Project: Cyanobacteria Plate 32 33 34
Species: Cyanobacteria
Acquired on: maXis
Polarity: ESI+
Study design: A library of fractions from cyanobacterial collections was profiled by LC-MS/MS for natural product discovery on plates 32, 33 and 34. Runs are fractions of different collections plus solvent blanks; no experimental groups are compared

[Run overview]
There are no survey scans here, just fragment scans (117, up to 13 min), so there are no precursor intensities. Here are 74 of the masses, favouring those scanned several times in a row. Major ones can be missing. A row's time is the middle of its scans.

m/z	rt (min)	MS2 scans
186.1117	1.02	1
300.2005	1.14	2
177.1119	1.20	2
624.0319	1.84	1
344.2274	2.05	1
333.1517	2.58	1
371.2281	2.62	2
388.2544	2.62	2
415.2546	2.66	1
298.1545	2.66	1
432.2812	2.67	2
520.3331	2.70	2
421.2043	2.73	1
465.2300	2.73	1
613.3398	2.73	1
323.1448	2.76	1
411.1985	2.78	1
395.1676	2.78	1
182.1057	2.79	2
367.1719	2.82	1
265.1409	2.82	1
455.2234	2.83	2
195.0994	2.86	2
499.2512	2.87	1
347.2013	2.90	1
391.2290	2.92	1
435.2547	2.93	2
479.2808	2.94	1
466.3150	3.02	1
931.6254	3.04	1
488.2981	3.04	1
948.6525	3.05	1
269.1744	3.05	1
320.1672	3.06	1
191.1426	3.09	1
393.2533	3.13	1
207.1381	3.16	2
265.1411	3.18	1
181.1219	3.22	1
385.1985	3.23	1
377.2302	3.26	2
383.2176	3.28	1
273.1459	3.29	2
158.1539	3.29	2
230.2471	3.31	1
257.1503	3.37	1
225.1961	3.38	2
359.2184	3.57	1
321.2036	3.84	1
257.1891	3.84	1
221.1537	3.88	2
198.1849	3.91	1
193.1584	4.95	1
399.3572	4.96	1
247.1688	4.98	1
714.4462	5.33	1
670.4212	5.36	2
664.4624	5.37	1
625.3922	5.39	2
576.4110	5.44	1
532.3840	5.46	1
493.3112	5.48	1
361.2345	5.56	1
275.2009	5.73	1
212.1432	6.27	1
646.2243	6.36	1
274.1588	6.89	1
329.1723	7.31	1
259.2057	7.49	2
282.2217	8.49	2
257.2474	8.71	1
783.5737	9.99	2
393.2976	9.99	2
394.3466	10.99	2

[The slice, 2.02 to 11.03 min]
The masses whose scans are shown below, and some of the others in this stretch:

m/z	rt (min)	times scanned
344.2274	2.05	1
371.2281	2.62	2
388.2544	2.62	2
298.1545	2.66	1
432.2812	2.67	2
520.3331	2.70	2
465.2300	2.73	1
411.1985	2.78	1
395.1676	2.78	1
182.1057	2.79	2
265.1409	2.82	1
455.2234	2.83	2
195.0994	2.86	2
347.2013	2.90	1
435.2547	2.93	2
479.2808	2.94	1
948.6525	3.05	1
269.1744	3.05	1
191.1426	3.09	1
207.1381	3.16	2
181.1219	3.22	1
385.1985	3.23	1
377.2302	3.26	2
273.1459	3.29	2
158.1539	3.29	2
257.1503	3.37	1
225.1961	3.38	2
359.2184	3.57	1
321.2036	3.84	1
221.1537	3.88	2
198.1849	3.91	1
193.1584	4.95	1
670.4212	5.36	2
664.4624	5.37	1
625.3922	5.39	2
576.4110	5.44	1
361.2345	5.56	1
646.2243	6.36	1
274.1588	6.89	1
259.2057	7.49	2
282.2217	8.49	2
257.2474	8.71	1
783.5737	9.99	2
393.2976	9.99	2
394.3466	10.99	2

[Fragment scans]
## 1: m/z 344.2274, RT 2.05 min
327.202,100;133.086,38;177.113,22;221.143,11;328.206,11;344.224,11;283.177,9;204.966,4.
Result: [M+NH4]+ of C14H30O8: heptaethylene glycol, OCCOCCOCCOCCOCCOCCOCCO. Likely class: Organooxygen compounds.
Fragment ions:
133.086: C6H13O3+ (*CCOCCOCCO)
327.202: C14H31O8+ (NH3 lost)
344.224: precursor
Chance of each structure for C14H30O8 [M+NH4]+:
heptaethylene glycol, OCCOCCOCCOCCOCCOCCOCCO 96%
something else 4%

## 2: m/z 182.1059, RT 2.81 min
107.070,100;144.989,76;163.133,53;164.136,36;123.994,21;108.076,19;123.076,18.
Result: Unassigned.

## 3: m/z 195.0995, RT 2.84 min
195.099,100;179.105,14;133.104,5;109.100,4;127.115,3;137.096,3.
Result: The ion is C9H16NaO3+.

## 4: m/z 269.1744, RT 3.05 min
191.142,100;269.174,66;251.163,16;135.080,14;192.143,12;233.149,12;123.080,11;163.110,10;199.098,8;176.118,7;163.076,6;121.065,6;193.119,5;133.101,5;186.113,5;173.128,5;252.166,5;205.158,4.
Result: Ion formula probably C15H25O4+. This spectrum alone may not be enough to confirm it.
Fragment ions:
121.065: C8H9O+ (C7H16O3 lost)
123.080: C8H11O+ (C7H14O3 lost)
133.101: C10H13+ (C5H12O4 lost)
135.080: C9H11O+ (C6H14O3 lost)
191.142: C13H19O+ (C2H6O3 lost)
205.158: C14H21O+ (CH2O2 + H2O lost)
251.163: C15H23O3+ (H2O lost)
269.174: precursor

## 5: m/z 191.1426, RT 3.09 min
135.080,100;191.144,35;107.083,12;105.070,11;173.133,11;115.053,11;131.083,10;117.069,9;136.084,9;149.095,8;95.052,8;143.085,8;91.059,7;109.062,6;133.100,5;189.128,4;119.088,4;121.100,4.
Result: Ion formula probably C13H19O+. This scan alone may not settle the call.
Fragment ions:
105.070: C8H9+ (C5H10O lost)
135.080: C9H11O+ (C4H8 lost)
143.085: C11H11+
149.095: C10H13O+ (C3H6 lost)
173.133: C13H17+ (H2O lost)
191.144: precursor
Chance of each structure for C13H18O [M+H]+:
4-(2,6,6-trimethylcyclohex-2-en-1-ylidene)but-3-en-2-one, CC(=O)C=C=C1C(C)=CCCC1(C)C 19%
4-(6,6-dimethyl-2-bicyclo[3.1.1]hept-2-enyl)but-3-en-2-one, CC(=O)C=CC1=CCC2CC1C2(C)C 6%
something else 75%

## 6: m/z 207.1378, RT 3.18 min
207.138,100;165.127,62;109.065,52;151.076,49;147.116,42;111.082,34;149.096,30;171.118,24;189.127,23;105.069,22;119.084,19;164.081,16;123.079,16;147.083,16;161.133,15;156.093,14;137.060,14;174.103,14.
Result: The ion is C13H19O2+.
Fragment ions:
105.069: C8H9+ (C5H10O2 lost)
109.065: C7H9O+ (C6H10O lost)
137.060: C8H9O2+ (C5H10 lost)
147.116: C11H15+ (C2H4O2 lost)
149.096: C10H13O+ (C3H6O lost)
151.076: C9H11O2+ (C4H8 lost)
156.093: C12H12+•
161.133: C12H17+ (CH2O2 lost)
165.127: C11H17O+ (C2H2O lost)
171.118: C13H15+ (2 H2O lost)
174.103: C12H14O+•
189.127: C13H17O+ (H2O lost)
207.138: precursor
Chance of each structure for C13H18O2 [M+H]+:
4-Oxo-b-ionone, CC(=O)C=CC1=C(C)C(=O)CCC1(C)C 6%
CC1=CCC2(O1)C(C)=CC(=O)CC2(C)C 4%
3,5,5-trimethyl-4-[(E)-3-oxobut-1-enyl]cyclohex-3-en-1-one, CC(=O)C=CC1=C(C)CC(=O)CC1(C)C 4%
something else 86%

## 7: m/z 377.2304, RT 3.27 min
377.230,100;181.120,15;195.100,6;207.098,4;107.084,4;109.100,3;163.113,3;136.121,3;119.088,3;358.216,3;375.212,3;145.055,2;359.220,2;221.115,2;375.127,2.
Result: Ion formula probably C20H34NaO5+.
Fragment ions:
109.100: C8H13+
181.120: C9H18NaO2+ (C11H16O3 lost)
207.098: C10H16NaO3+ (C10H18O2 lost)
221.115: C11H18NaO3+ (C9H16O2 lost)
359.220: C20H32NaO4+ (H2O lost)
377.230: precursor

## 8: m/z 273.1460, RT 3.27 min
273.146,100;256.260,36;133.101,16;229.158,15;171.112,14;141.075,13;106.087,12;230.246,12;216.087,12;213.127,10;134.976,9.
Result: Ion formula probably C15H22NaO3+. This scan alone may not settle the call.

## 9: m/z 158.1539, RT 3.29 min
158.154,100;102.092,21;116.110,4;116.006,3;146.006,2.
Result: Ion C9H20NO+, likely [M+H]+ of C9H19NO; structure open. This scan alone may not settle the call.
Fragment ions:
102.092: C5H12NO+ (C4H8 lost)
158.154: precursor
Chance of each structure for C9H19NO [M+H]+:
N-(2-methylpropyl)pentanamide, CCCCC(=O)NCC(C)C 10%
something else 90%

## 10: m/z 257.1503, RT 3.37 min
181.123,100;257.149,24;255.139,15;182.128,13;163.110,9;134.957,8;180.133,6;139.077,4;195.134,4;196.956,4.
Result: Formula candidates: C12H21N2O4+, score 0.10.

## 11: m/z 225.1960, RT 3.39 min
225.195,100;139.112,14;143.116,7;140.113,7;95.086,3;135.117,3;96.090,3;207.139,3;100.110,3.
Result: Ion formula probably C13H25N2O+. This scan alone may not settle the call.

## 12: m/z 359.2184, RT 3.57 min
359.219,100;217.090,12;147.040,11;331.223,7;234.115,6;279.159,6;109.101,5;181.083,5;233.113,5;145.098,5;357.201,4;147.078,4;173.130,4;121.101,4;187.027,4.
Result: Ion formula probably C20H32NaO4+. This scan alone may not settle the call.

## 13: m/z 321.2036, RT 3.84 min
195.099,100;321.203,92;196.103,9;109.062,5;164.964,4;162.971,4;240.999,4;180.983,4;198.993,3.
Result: Ion formula probably C17H30NaO4+.
Fragment ions:
109.062: C5H10NaO+
195.099: C9H16NaO3+ (C8H14O lost)
321.203: precursor

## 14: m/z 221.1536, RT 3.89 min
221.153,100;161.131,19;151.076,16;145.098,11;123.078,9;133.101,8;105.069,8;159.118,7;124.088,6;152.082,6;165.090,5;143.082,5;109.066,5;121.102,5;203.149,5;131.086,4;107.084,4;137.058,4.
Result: The ion is C14H21O2+.

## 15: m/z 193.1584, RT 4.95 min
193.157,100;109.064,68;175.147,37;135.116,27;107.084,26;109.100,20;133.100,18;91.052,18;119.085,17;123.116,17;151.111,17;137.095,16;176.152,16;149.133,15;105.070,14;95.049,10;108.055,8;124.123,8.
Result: The ion is C13H21O+.
Fragment ions:
95.049: C6H7O+ (C7H14 lost)
105.070: C8H9+ (C5H12O lost)
109.064: C7H9O+ (C6H12 lost)
119.085: C9H11+ (C4H10O lost)
123.116: C9H15+ (C4H6O lost)
133.100: C10H13+ (C3H8O lost)
135.116: C10H15+ (C3H6O lost)
137.095: C9H13O+ (C4H8 lost)
149.133: C11H17+ (C2H4O lost)
151.111: C10H15O+ (C3H6 lost)
175.147: C13H19+ (H2O lost)
193.157: precursor
Chance of each structure for C13H20O [M+H]+:
Ionone, CC(=O)C=CC1C(C)=CCCC1(C)C 39%
pseudoionone, CC(=O)C=CC=C(C)CCC=C(C)C 10%
7-methyl-4-propan-2-yl-1,3,3a,4,5,7a-hexahydroinden-2-one, CC1=CCC(C(C)C)C2CC(=O)CC12 4%
something else 47%

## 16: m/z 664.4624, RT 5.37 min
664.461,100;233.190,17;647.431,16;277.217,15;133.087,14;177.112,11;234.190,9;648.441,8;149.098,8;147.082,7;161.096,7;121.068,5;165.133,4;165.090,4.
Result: Ion C34H66NO11+, likely [M+NH4]+ of C34H62O11; structure open.
Fragment ions:
133.087: C6H13O3+
161.096: C11H13O+
165.090: C10H13O2+
177.112: C8H17O4+
233.190: C16H25O+
277.217: C18H29O2+
664.461: precursor
Chance of each structure for C34H62O11 [M+NH4]+:
Oxtoxynol-10, CC(C)(C)CC(C)(C)c1ccc(OCCOCCOCCOCCOCCOCCOCCOCCOCCOCCO)cc1 18%
CCCCCCCCc1ccc(OCCOCCOCCOCCOCCOCCOCCOCCOCCOCCO)cc1 9%
something else 73%

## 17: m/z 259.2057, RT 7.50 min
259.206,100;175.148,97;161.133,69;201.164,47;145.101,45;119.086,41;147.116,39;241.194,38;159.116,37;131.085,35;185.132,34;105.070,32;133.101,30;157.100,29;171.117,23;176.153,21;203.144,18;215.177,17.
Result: The ion is C18H27O+.
Fragment ions:
105.070: C8H9+ (C10H18O lost)
119.086: C9H11+ (C9H16O lost)
131.085: C10H11+ (C8H16O lost)
133.101: C10H13+ (C8H14O lost)
145.101: C11H13+ (C7H14O lost)
147.116: C11H15+ (C7H12O lost)
159.116: C12H15+ (C6H12O lost)
161.133: C12H17+ (C6H10O lost)
171.117: C13H15+ (C5H12O lost)
175.148: C13H19+ (C5H8O lost)
185.132: C14H17+ (C4H10O lost)
201.164: C15H21+ (C3H6O lost)
203.144: C14H19O+ (C4H8 lost)
241.194: C18H25+ (H2O lost)
259.206: precursor

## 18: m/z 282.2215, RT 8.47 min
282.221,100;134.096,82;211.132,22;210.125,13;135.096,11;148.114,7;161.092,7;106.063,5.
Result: By mass alone: 134.096 C9H12N+. Formula candidates: C20H28N+, score 0.14.

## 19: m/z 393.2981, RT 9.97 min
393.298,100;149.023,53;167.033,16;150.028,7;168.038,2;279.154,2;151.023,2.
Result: Ion C22H42NaO4+, likely [M+Na]+ of C22H42O4; structure open.

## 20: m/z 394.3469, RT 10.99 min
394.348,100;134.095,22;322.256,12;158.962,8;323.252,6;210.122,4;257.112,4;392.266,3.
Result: The ion is C28H44N+. This scan alone may not settle the call.

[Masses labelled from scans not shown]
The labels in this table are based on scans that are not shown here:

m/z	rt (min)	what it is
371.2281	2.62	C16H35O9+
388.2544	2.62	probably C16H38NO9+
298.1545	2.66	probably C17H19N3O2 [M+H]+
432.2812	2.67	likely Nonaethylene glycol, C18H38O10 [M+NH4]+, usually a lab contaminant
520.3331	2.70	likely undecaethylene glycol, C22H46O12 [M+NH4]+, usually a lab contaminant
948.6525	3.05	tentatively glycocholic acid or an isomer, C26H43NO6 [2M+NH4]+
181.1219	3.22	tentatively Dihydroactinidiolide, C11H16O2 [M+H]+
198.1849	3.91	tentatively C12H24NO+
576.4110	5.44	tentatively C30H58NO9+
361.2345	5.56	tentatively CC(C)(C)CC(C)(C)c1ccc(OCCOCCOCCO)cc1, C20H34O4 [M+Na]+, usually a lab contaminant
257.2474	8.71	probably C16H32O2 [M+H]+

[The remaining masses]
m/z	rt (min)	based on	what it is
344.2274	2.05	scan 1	heptaethylene glycol, C14H30O8 [M+NH4]+, usually a lab contaminant
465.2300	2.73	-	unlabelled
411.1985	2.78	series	likely an ethoxylated polymer, in a series with steps of C2H4O
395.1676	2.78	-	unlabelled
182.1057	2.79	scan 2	unlabelled
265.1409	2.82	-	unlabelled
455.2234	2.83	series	likely an ethoxylated polymer, in a series with steps of C2H4O
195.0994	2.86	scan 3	probably C9H16NaO3+
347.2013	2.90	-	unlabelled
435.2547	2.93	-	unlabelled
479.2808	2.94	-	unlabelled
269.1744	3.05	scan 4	tentatively C15H25O4+
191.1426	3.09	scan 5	tentatively C13H19O+
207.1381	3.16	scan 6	C13H19O2+
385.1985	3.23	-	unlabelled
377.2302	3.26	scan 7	tentatively C20H34NaO5+
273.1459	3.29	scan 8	tentatively C15H22NaO3+
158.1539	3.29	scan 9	probably C9H19NO [M+H]+
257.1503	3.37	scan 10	unlabelled
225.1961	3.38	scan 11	tentatively C13H25N2O+
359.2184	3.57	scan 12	tentatively C20H32NaO4+
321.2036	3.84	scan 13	tentatively C17H30NaO4+
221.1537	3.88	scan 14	probably C14H21O2+
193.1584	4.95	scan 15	C13H21O+
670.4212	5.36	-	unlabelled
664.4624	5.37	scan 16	probably C34H62O11 [M+NH4]+
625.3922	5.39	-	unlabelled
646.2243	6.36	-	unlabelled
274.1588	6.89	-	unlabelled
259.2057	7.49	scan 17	C18H27O+
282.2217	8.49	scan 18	unlabelled
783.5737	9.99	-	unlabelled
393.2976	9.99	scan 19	probably C22H42O4 [M+Na]+
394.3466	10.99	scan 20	probably C28H44N+